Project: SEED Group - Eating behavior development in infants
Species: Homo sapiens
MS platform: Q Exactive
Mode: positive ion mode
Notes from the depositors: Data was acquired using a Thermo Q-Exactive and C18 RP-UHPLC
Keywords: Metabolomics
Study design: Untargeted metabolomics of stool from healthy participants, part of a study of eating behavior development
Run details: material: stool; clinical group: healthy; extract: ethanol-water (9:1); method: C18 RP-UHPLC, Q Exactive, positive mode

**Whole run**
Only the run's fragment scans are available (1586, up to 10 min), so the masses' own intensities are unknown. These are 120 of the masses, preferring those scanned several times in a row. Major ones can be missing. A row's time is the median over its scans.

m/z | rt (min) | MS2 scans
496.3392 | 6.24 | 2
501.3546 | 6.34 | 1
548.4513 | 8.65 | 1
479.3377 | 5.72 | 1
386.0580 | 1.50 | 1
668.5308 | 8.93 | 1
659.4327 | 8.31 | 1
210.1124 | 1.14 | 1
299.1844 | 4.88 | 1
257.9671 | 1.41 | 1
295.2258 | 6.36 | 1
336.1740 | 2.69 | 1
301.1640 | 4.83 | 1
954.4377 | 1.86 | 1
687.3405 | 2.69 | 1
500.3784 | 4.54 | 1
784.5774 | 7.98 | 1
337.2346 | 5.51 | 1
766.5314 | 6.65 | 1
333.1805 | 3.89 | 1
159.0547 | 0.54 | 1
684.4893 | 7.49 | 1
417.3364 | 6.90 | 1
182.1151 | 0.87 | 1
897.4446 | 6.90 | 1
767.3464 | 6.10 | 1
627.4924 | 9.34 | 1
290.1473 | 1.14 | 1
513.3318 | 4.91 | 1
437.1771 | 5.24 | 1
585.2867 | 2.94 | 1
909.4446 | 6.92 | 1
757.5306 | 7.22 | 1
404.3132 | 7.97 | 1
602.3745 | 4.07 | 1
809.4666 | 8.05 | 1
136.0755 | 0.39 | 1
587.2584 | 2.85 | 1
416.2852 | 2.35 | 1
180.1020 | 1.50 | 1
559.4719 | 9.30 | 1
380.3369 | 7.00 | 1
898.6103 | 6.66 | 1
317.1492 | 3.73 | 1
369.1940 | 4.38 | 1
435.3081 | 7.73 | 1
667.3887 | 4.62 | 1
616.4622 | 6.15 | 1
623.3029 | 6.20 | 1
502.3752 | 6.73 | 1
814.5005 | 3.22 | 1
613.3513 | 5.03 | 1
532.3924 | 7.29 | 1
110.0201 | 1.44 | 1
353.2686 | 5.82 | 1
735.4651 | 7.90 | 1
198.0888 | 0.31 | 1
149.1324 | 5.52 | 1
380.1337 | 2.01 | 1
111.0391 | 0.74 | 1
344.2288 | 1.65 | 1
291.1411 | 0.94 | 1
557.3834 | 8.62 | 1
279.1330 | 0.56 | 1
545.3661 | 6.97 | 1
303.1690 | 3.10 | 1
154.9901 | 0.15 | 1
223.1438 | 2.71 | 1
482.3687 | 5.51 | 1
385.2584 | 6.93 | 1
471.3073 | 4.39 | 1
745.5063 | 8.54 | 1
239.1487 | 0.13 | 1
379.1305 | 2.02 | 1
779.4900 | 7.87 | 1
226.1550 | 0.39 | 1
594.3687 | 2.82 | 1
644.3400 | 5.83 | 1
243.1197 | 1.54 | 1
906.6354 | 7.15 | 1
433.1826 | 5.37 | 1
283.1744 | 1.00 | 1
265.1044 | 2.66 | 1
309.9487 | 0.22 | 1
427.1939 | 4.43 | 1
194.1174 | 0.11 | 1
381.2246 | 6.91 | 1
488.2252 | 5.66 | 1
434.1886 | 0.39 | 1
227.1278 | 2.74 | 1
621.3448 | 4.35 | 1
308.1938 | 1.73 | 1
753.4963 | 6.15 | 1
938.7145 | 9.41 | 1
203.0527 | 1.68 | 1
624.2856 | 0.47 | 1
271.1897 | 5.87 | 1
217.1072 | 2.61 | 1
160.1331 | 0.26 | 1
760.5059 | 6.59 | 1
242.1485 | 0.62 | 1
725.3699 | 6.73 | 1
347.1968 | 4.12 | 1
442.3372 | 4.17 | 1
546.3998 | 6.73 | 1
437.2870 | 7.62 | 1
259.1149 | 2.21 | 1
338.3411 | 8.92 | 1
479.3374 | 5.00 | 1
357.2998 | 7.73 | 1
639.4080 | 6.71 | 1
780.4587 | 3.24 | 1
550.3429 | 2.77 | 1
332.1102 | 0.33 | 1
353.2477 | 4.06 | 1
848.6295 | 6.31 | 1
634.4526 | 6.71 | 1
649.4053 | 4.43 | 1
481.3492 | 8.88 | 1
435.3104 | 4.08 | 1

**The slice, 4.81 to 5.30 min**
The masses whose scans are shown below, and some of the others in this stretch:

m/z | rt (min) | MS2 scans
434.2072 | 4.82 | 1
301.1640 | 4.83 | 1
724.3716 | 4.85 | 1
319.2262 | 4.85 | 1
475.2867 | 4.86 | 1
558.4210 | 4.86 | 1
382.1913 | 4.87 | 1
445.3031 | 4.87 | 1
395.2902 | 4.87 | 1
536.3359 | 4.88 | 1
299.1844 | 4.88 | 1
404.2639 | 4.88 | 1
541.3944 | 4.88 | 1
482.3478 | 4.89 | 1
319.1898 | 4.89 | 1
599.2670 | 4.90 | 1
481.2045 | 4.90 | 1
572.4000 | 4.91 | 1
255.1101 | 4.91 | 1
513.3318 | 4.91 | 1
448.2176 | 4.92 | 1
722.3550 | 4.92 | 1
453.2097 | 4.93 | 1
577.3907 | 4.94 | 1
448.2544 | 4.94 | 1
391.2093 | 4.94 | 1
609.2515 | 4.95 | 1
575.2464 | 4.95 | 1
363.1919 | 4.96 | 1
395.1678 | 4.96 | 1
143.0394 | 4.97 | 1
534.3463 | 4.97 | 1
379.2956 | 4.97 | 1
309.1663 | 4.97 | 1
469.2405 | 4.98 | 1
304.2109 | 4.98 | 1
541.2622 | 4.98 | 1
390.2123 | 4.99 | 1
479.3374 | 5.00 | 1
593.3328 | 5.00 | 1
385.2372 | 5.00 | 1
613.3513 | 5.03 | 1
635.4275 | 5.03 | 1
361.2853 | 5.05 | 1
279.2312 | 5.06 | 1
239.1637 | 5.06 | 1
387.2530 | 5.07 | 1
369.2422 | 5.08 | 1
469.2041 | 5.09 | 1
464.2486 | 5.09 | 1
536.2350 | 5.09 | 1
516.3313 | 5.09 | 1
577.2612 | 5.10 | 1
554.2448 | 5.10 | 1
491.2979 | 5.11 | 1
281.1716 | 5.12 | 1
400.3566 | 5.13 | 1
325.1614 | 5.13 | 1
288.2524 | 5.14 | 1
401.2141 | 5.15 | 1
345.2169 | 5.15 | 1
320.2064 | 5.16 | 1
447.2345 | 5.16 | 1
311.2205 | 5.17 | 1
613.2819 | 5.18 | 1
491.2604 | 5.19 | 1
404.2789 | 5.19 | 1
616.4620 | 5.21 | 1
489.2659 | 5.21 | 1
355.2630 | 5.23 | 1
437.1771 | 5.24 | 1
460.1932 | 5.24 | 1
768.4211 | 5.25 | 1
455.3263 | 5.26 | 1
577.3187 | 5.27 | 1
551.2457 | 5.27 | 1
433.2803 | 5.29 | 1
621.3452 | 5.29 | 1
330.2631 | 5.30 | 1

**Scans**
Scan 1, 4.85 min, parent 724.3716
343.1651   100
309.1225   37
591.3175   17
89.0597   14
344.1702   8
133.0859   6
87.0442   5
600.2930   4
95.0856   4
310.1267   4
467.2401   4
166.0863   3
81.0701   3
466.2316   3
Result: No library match. Formula: undetermined. Small ions: 89.0597 C4H9O2+.

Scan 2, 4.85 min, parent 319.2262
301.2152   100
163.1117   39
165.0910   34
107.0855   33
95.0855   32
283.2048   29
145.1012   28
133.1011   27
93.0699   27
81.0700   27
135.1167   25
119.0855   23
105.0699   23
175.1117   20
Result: Assigned ions: 301.2152 C20H29O2+, 165.0910 C10H13O2+, 163.1117 C11H15O+, 107.0855 C8H11+. The ion is C20H31O3+. Estimated probability 1.00.

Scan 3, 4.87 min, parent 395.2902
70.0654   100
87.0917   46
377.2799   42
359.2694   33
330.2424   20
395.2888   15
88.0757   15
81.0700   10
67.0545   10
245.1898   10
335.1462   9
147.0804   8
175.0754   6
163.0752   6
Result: Peaks explained: 377.2799 C22H37N2O3+, 359.2694 C22H35N2O2+, 330.2424 C21H32NO2+, 88.0757 C4H10NO+, 87.0917 C4H11N2+, 70.0654 C4H8N+. C22H39N2O4+; most likely C22H38N2O4 as [M+H]+. No structure assigned. Estimated probability 0.84.

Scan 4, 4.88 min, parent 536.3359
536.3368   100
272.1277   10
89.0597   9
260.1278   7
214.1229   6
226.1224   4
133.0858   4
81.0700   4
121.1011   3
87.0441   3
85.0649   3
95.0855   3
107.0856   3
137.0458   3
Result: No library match. Ranked ion formulas (unconfirmed): C26H51NO8P+ 0.08. Small ions: 121.1011 C9H13+, 89.0597 C4H9O2+, 87.0441 C4H7O2+, 85.0649 C5H9O+, 81.0700 C6H9+. Possible markers: 89.0597 (polyethylene glycol unit).

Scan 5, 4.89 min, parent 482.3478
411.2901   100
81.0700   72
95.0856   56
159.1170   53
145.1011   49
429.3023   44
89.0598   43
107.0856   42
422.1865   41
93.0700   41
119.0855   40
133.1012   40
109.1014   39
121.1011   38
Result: Peaks explained: 411.2901 C27H39O3+, 95.0856 C7H11+, 81.0700 C6H9+. C27H48NO6+; most likely C27H44O6 as [M+NH4]+. No structure assigned. Estimated probability 0.95. Likely class: Steroids and steroid derivatives.

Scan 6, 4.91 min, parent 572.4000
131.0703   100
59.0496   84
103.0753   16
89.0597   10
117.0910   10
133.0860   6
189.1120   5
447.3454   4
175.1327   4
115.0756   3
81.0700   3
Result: Fragments: 131.0703 C6H11O3+, 103.0753 C5H11O2+, 89.0597 C4H9O2+, 59.0496 C3H7O+. C27H58NO11+; most likely C27H54O11 as [M+NH4]+. No structure assigned. Estimated probability 0.96.
Structure candidates for C27H54O11 [M+NH4]+, most likely first:
  CC(O)COC(C)COC(C)COC(C)COC(C)COC(C)COC(C)COC(C)COC(C)C(=O)O (in silico) (10%)
  CC(O)COC(C)COC(C)COC(C)C(=O)OC(C)COC(C)COC(C)COC(C)COC(C)CO (8%)
  CC(O)COC(C)COC(C)COC(C)COC(C)COC(C)COC(C)COC(C)COCCC(=O)O (7%)
  something else (75%)

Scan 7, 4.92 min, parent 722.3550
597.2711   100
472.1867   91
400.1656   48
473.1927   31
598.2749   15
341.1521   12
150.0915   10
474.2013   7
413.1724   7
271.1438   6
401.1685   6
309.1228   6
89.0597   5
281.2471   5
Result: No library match. Formula: undetermined. Small ions: 150.0915 C9H12NO+, 89.0597 C4H9O2+.

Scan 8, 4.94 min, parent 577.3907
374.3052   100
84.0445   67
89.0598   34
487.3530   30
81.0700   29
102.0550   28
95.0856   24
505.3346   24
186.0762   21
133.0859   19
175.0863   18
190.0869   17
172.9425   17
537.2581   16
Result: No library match. Formula: undetermined. Small ions: 102.0550 C4H8NO2+, 95.0856 C7H11+, 89.0598 C4H9O2+, 84.0445 C4H6NO+, 81.0700 C6H9+. Possible markers: 89.0598 (polyethylene glycol unit), 84.0445 (glutamate or glutamine fragment).

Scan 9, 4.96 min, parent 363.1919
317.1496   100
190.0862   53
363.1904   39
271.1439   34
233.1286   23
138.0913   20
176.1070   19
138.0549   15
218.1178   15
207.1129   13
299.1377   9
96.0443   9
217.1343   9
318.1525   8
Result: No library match. Ranked ion formulas (unconfirmed): C19H27N2O5+ 0.21. Neutral losses: C2H6O to 317.1496. Small ions: 138.0913 C8H12NO+, 138.0549 C7H8NO2+, 96.0443 C5H6NO+.

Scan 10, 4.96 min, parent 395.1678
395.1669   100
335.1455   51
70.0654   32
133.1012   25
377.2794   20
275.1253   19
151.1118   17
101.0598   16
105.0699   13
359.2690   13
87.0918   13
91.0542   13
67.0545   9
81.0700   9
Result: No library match. Formula: undetermined. Small ions: 151.1118 C10H15O+, 105.0699 C8H9+, 101.0598 C5H9O2+, 87.0918 C4H11N2+, 70.0654 C4H8N+. Possible markers: 70.0654 (proline immonium).

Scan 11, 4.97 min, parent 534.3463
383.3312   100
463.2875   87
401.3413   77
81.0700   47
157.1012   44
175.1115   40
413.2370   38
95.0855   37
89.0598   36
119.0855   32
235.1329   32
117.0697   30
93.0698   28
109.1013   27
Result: C27H52NO7S+; most likely C27H48O7S as [M+NH4]+. No structure assigned. Estimated probability 0.82. Likely class: Steroids and steroid derivatives. This scan alone may not settle the call.
Structure candidates for C27H48O7S [M+NH4]+, most likely first:
  CC(CCCC(C)C1CCC2C3C(O)CC4CC(O)CCC4(C)C3CC(O)C12C)COS(=O)(=O)O (in silico) (11%)
  something else (89%)

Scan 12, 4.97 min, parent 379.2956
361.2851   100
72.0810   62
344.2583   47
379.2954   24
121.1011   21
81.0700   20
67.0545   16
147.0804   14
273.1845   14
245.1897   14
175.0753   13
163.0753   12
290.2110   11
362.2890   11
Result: Fragments: 361.2851 C22H37N2O2+, 344.2583 C22H34NO2+, 121.1011 C9H13+, 72.0810 C4H10N+. C22H39N2O3+; most likely C22H38N2O3 as [M+H]+. No structure assigned. Estimated probability 0.88.

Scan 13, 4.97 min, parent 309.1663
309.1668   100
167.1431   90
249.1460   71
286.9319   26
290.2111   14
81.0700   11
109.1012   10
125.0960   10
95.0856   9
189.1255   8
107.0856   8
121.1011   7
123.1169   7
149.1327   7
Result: Ion formula probably C15H26NaO5+. This scan alone may not settle the call. Estimated probability 0.70.

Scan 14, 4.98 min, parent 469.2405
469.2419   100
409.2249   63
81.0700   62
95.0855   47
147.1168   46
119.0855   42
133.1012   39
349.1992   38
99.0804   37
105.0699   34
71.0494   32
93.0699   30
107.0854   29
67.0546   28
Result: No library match. Formula: undetermined. Small ions: 147.1168 C11H15+, 119.0855 C9H11+, 99.0804 C6H11O+, 95.0855 C7H11+, 81.0700 C6H9+.

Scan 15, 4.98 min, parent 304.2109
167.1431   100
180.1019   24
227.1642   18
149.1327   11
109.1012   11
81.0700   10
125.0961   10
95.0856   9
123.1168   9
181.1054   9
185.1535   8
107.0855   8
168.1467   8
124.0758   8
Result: Fragments: 227.1642 C13H23O3+, 167.1431 C11H19O+, 149.1327 C11H17+, 109.1012 C8H13+. C15H30NO5+; most likely C15H26O5 as [M+NH4]+. No structure assigned. Estimated probability 0.80.

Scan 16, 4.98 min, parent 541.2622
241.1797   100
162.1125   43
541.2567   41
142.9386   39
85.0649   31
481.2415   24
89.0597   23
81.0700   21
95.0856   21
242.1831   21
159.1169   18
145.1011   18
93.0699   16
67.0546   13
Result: Ion formula probably C27H41O11+. This scan alone may not settle the call. Estimated probability 0.77.

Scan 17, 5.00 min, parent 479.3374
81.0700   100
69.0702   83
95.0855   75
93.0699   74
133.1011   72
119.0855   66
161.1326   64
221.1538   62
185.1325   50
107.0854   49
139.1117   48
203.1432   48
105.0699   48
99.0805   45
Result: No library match. Ranked ion formulas (unconfirmed): C28H47O6+ 0.61. Top candidate: [M+H]+ of C28H46O6. If C28H47O6+: peaks explained: 161.1326 C12H17+, 119.0855 C9H11+, 95.0855 C7H11+, 93.0699 C7H9+, 81.0700 C6H9+, 69.0702 C5H9+.

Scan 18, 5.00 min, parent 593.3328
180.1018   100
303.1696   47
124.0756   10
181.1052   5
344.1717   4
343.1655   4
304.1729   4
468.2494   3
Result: Fragment formulas: 303.1696 C17H23N2O3+, 180.1018 C10H14NO2+, 124.0756 C7H10NO+. Likely Urobilinogen, CCC1=C(C)C(Cc2[nH]c(Cc3[nH]c(CC4NC(=O)C(C)=C4CC)c(C)c3CCC(=O)O)c(CCC(=O)O)c2C)NC1=O (C33H44N4O6, [M+H]+). Estimated probability 0.70. Likely class: Tetrapyrroles and derivatives.
Structure candidates for C33H44N4O6 [M+H]+, most likely first:
  Urobilinogen, CCC1=C(C)C(Cc2[nH]c(Cc3[nH]c(CC4NC(=O)C(C)=C4CC)c(C)c3CCC(=O)O)c(CCC(=O)O)c2C)NC1=O (70%)
  CCC1=C(C)C(Cc2[nH]c(Cc3[nH]c(CC4NC(=O)C(CC)=C4C)c(C)c3CCC(=O)O)c(CCC(=O)O)c2C)NC1=O (6%)
  something else (24%)

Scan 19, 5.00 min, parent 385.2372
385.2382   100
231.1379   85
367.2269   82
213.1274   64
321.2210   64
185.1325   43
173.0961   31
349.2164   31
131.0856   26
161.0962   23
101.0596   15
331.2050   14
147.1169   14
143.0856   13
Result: Assigned ions: 367.2269 C24H31O3+, 321.2210 C23H29O+, 231.1379 C15H19O2+, 213.1274 C15H17O+. The ion is C24H33O4+. Estimated probability 1.00. Likely class: Steroids and steroid derivatives.
Structure candidates for C24H32O4 [M+H]+, most likely first:
  CC(CCC(=O)O)C1CCC2C3C=CC4=CC(=O)CCC4(C)C3CC(=O)C12C (24%)
  something else (76%)

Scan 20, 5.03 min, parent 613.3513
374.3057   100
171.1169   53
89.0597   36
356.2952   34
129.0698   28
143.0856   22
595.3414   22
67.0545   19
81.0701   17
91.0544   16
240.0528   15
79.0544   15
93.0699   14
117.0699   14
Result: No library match. Ranked ion formulas (unconfirmed): C27H53N2O13+ 0.10. Neutral losses: H2O to 595.3414. Small ions: 171.1169 C13H15+, 143.0856 C11H11+, 129.0698 C10H9+, 89.0597 C4H9O2+, 67.0545 C5H7+. Possible markers: 89.0597 (polyethylene glycol unit).

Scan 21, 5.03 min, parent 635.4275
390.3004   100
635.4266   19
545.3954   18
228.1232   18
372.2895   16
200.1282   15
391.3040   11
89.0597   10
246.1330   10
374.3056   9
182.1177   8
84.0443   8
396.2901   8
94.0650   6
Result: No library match. Ranked ion formulas (unconfirmed): C35H59N2O8+ 0.17. Small ions: 94.0650 C6H8N+, 89.0597 C4H9O2+, 84.0443 C4H6NO+.

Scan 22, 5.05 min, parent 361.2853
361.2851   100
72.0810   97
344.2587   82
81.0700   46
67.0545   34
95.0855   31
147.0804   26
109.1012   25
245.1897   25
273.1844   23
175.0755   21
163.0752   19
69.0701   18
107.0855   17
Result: Elutes with scan 12, and the two masses fit one molecule, C22H38N2O3, as [M+H]+ there and [M+H-H2O]+ here. The ion is then C22H37N2O2+.

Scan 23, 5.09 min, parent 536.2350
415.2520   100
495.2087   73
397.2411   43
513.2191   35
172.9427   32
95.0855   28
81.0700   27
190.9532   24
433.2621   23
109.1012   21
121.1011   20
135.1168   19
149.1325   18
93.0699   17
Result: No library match. Formula: undetermined. Small ions: 135.1168 C10H15+, 121.1011 C9H13+, 109.1012 C8H13+, 95.0855 C7H11+, 81.0700 C6H9+.

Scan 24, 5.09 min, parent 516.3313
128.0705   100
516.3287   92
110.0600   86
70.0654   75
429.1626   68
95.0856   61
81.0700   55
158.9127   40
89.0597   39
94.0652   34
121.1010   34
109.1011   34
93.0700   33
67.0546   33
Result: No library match. Ranked ion formulas (unconfirmed): C30H46NO6+ 0.71. Small ions: 128.0705 C6H10NO2+, 110.0600 C6H8NO+, 95.0856 C7H11+, 81.0700 C6H9+, 70.0654 C4H8N+. Possible markers: 70.0654 (proline immonium).

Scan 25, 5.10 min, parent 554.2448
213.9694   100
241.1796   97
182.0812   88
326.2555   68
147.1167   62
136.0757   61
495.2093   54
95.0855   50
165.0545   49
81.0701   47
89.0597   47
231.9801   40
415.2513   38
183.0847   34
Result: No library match. Formula: undetermined. Small ions: 147.1167 C11H15+, 136.0757 C8H10NO+, 95.0855 C7H11+, 89.0597 C4H9O2+, 81.0701 C6H9+. Possible markers: 136.0757 (tyrosine immonium), 89.0597 (polyethylene glycol unit).

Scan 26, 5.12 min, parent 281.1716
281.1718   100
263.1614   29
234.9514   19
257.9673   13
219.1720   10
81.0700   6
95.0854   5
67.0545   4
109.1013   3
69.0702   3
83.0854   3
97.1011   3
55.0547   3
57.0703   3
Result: The ion is C14H26NaO4+. Another ion of the same compound would help confirm this. Estimated probability 0.94.

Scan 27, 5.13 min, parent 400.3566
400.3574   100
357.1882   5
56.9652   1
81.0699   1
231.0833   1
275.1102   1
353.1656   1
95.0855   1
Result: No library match. Formula: undetermined. Small ions: 95.0855 C7H11+, 81.0699 C6H9+.

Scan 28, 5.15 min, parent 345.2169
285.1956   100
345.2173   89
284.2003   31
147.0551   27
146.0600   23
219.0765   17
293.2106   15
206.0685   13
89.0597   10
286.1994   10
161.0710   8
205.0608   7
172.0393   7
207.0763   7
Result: Peaks explained: 285.1956 C18H25N2O+, 284.2003 C19H26NO+. C20H29N2O3+; most likely C20H28N2O3 as [M+H]+. No structure assigned. Estimated probability 0.84.

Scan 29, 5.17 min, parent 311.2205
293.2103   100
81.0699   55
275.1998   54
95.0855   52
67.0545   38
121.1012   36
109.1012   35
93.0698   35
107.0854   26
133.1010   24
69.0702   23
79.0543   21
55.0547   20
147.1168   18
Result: The ion is C18H31O4+. Estimated probability 1.00. Likely class: Fatty Acyls.

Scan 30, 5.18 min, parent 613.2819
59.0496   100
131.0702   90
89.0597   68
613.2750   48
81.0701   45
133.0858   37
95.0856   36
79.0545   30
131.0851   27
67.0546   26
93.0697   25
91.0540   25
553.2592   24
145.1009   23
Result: Ion formula probably C26H49N2O10S2+. This spectrum alone may not be enough to confirm it. Estimated probability 0.59.

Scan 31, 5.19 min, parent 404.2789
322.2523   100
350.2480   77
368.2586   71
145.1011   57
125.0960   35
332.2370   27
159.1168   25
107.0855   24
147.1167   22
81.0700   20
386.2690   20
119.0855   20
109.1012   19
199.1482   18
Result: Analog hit: 3a-7,12-diketo-cholanic-acid | CC(CCC(=O)O)C1CCC2C3C(=O)CC4CC(O)CCC4(C)C3CC(=O)C12C | [M+H]+ | delta -0.9840 | +HN -O. That gives C24H37NO4 ([M+H]+). The scaffold is a hypothesis.

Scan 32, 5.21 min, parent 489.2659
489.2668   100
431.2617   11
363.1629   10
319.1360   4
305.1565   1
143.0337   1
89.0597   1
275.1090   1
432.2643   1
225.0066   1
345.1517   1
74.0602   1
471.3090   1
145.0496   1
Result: Assigned product ions: 363.1629 C14H28NaO9+, 319.1360 C12H24NaO8+, 305.1565 C12H26NaO7+, 143.0337 C6H7O4+. C22H42NaO10+; most likely C22H42O10 as [M+Na]+. No structure assigned. Estimated probability 0.95.
Structure candidates for C22H42O10 [M+Na]+, most likely first:
  CCCCCCCC(=O)OCCOCCOCCOCCOCCOCCOCC(=O)O (41%)
  CCCCC(CC)C(=O)OCCOCCOCCOCCOCCOCCOCC(=O)O (30%)
  something else (29%)

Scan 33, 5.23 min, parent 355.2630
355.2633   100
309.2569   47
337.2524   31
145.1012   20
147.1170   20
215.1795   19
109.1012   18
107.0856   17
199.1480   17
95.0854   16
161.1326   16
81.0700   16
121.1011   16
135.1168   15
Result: Assigned product ions: 337.2524 C24H33O+, 309.2569 C23H33+, 215.1795 C16H23+, 147.1170 C11H15+, 145.1012 C11H13+, 109.1012 C8H13+. The ion is C24H35O2+. Estimated probability 1.00. Likely class: Steroids and steroid derivatives.

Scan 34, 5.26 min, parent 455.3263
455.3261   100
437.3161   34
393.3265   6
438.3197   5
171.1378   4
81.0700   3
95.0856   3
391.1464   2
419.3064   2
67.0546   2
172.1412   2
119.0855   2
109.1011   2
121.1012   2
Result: Assigned ions: 437.3161 C28H41N2O2+, 393.3265 C27H41N2+, 171.1378 C10H19O2+. The ion is C28H43N2O3+. Estimated probability 1.00.

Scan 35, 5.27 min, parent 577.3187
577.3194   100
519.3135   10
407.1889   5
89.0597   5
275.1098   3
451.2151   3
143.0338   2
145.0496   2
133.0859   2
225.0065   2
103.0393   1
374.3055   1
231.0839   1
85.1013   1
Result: Peaks explained: 519.3135 C24H48NaO10+, 407.1889 C16H32NaO10+, 275.1098 C10H20NaO7+, 145.0496 C6H9O4+, 143.0338 C6H7O4+, 89.0597 C4H9O2+. C26H50NaO12+; most likely C26H50O12 as [M+Na]+. No structure assigned. Estimated probability 0.93.
Structure candidates for C26H50O12 [M+Na]+, most likely first:
  CCCCCCCC(=O)OCCOCCOCCOCCOCCOCCOCCOCCOCC(=O)O (38%)
  CCCCC(CC)C(=O)OCCOCCOCCOCCOCCOCCOCCOCCOCC(=O)O (17%)
  something else (45%)

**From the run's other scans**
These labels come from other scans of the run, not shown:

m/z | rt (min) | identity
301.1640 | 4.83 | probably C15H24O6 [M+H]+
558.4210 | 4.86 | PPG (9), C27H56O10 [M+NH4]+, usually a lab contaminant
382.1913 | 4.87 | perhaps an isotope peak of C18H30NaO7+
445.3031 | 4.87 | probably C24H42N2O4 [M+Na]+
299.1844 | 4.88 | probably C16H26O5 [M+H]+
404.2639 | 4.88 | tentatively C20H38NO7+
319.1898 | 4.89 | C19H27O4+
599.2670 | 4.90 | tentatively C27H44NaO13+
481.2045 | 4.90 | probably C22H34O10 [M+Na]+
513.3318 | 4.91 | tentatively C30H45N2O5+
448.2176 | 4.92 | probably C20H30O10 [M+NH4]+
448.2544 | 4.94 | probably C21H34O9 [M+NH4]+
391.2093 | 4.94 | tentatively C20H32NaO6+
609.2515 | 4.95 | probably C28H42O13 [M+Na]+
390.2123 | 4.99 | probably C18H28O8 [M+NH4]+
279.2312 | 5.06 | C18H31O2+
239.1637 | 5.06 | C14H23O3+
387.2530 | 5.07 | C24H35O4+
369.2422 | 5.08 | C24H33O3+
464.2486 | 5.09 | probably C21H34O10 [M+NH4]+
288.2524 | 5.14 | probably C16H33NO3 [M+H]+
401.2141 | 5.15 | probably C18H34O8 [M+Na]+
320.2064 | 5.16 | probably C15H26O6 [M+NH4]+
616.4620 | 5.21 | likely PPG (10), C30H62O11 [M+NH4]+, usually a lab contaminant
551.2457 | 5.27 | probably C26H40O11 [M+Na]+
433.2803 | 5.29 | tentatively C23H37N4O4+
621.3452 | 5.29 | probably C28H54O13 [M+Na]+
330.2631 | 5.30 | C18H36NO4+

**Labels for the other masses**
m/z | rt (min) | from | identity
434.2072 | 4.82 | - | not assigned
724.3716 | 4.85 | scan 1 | not assigned
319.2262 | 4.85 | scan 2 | C20H31O3+
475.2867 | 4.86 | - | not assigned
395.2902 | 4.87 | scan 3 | probably C22H38N2O4 [M+H]+
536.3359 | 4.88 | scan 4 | not assigned
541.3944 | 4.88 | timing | probably [M+H]+ of the molecule that gives 558.4210 (PPG (9)), usually a lab contaminant
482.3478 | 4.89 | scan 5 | probably C27H44O6 [M+NH4]+
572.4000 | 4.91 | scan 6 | probably C27H54O11 [M+NH4]+
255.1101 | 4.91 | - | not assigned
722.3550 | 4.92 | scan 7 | not assigned
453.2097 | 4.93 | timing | probably [M+Na]+ of the molecule that gives 448.2544 (C21H34O9)
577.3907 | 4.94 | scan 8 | not assigned
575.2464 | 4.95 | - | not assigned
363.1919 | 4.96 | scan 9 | not assigned
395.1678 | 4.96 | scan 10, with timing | probably [M+Na]+ of the molecule that gives 390.2123 (C18H28O8)
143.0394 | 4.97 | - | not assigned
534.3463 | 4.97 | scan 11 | probably C27H48O7S [M+NH4]+
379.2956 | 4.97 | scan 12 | probably C22H38N2O3 [M+H]+
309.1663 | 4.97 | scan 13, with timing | probably [M+Na]+ of the molecule that gives 304.2109 (C15H26O5)
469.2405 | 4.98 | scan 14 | not assigned
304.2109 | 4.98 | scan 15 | probably C15H26O5 [M+NH4]+
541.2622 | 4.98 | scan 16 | tentatively C27H41O11+
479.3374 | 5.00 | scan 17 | not assigned
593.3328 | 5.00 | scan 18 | likely Urobilinogen, C33H44N4O6 [M+H]+
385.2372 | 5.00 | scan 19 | C24H33O4+
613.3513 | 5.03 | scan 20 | not assigned
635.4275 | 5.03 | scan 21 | not assigned
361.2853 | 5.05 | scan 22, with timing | probably [M+H-H2O]+ of the molecule that gives 379.2956 (C22H38N2O3)
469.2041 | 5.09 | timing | probably [M+Na]+ of the molecule that gives 464.2486 (C21H34O10)
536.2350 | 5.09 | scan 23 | not assigned
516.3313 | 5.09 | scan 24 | not assigned
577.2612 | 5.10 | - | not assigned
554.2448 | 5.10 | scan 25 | not assigned
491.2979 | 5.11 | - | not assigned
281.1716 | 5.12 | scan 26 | probably C14H26NaO4+
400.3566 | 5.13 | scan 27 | not assigned
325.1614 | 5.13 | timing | probably [M+Na]+ of the molecule that gives 320.2064 (C15H26O6)
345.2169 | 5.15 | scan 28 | probably C20H28N2O3 [M+H]+
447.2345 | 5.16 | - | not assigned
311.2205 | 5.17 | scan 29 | C18H31O4+
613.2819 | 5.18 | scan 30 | tentatively C26H49N2O10S2+
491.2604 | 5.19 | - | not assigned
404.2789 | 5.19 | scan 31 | probably C24H37NO4 [M+H]+
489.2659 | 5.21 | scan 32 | probably C22H42O10 [M+Na]+
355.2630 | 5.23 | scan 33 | C24H35O2+
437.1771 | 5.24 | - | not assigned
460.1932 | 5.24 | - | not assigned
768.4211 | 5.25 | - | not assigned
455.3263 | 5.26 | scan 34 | C28H43N2O3+
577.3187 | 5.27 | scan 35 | probably C26H50O12 [M+Na]+

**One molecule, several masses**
- At 4.86 min, 2 masses probably come from one molecule, PPG (9) (C27H56O10), usually a lab contaminant: 558.4210 [M+NH4]+ and 541.3944 [M+H]+.
- At 4.94 min, 2 masses probably come from one molecule, C21H34O9: 448.2544 [M+NH4]+ and 453.2097 [M+Na]+.
- At 4.97 min, 2 masses probably come from one molecule, C22H38N2O3: 379.2956 [M+H]+ and 361.2853 [M+H-H2O]+.
- At 4.98 min, 2 masses probably come from one molecule, C15H26O5: 304.2109 [M+NH4]+ and 309.1663 [M+Na]+.
- At 4.99 min, 2 masses probably come from one molecule, C18H28O8: 390.2123 [M+NH4]+ and 395.1678 [M+Na]+.
- At 5.09 min, 2 masses probably come from one molecule, C21H34O10: 464.2486 [M+NH4]+ and 469.2041 [M+Na]+.
- At 5.16 min, 2 masses probably come from one molecule, C15H26O6: 320.2064 [M+NH4]+ and 325.1614 [M+Na]+.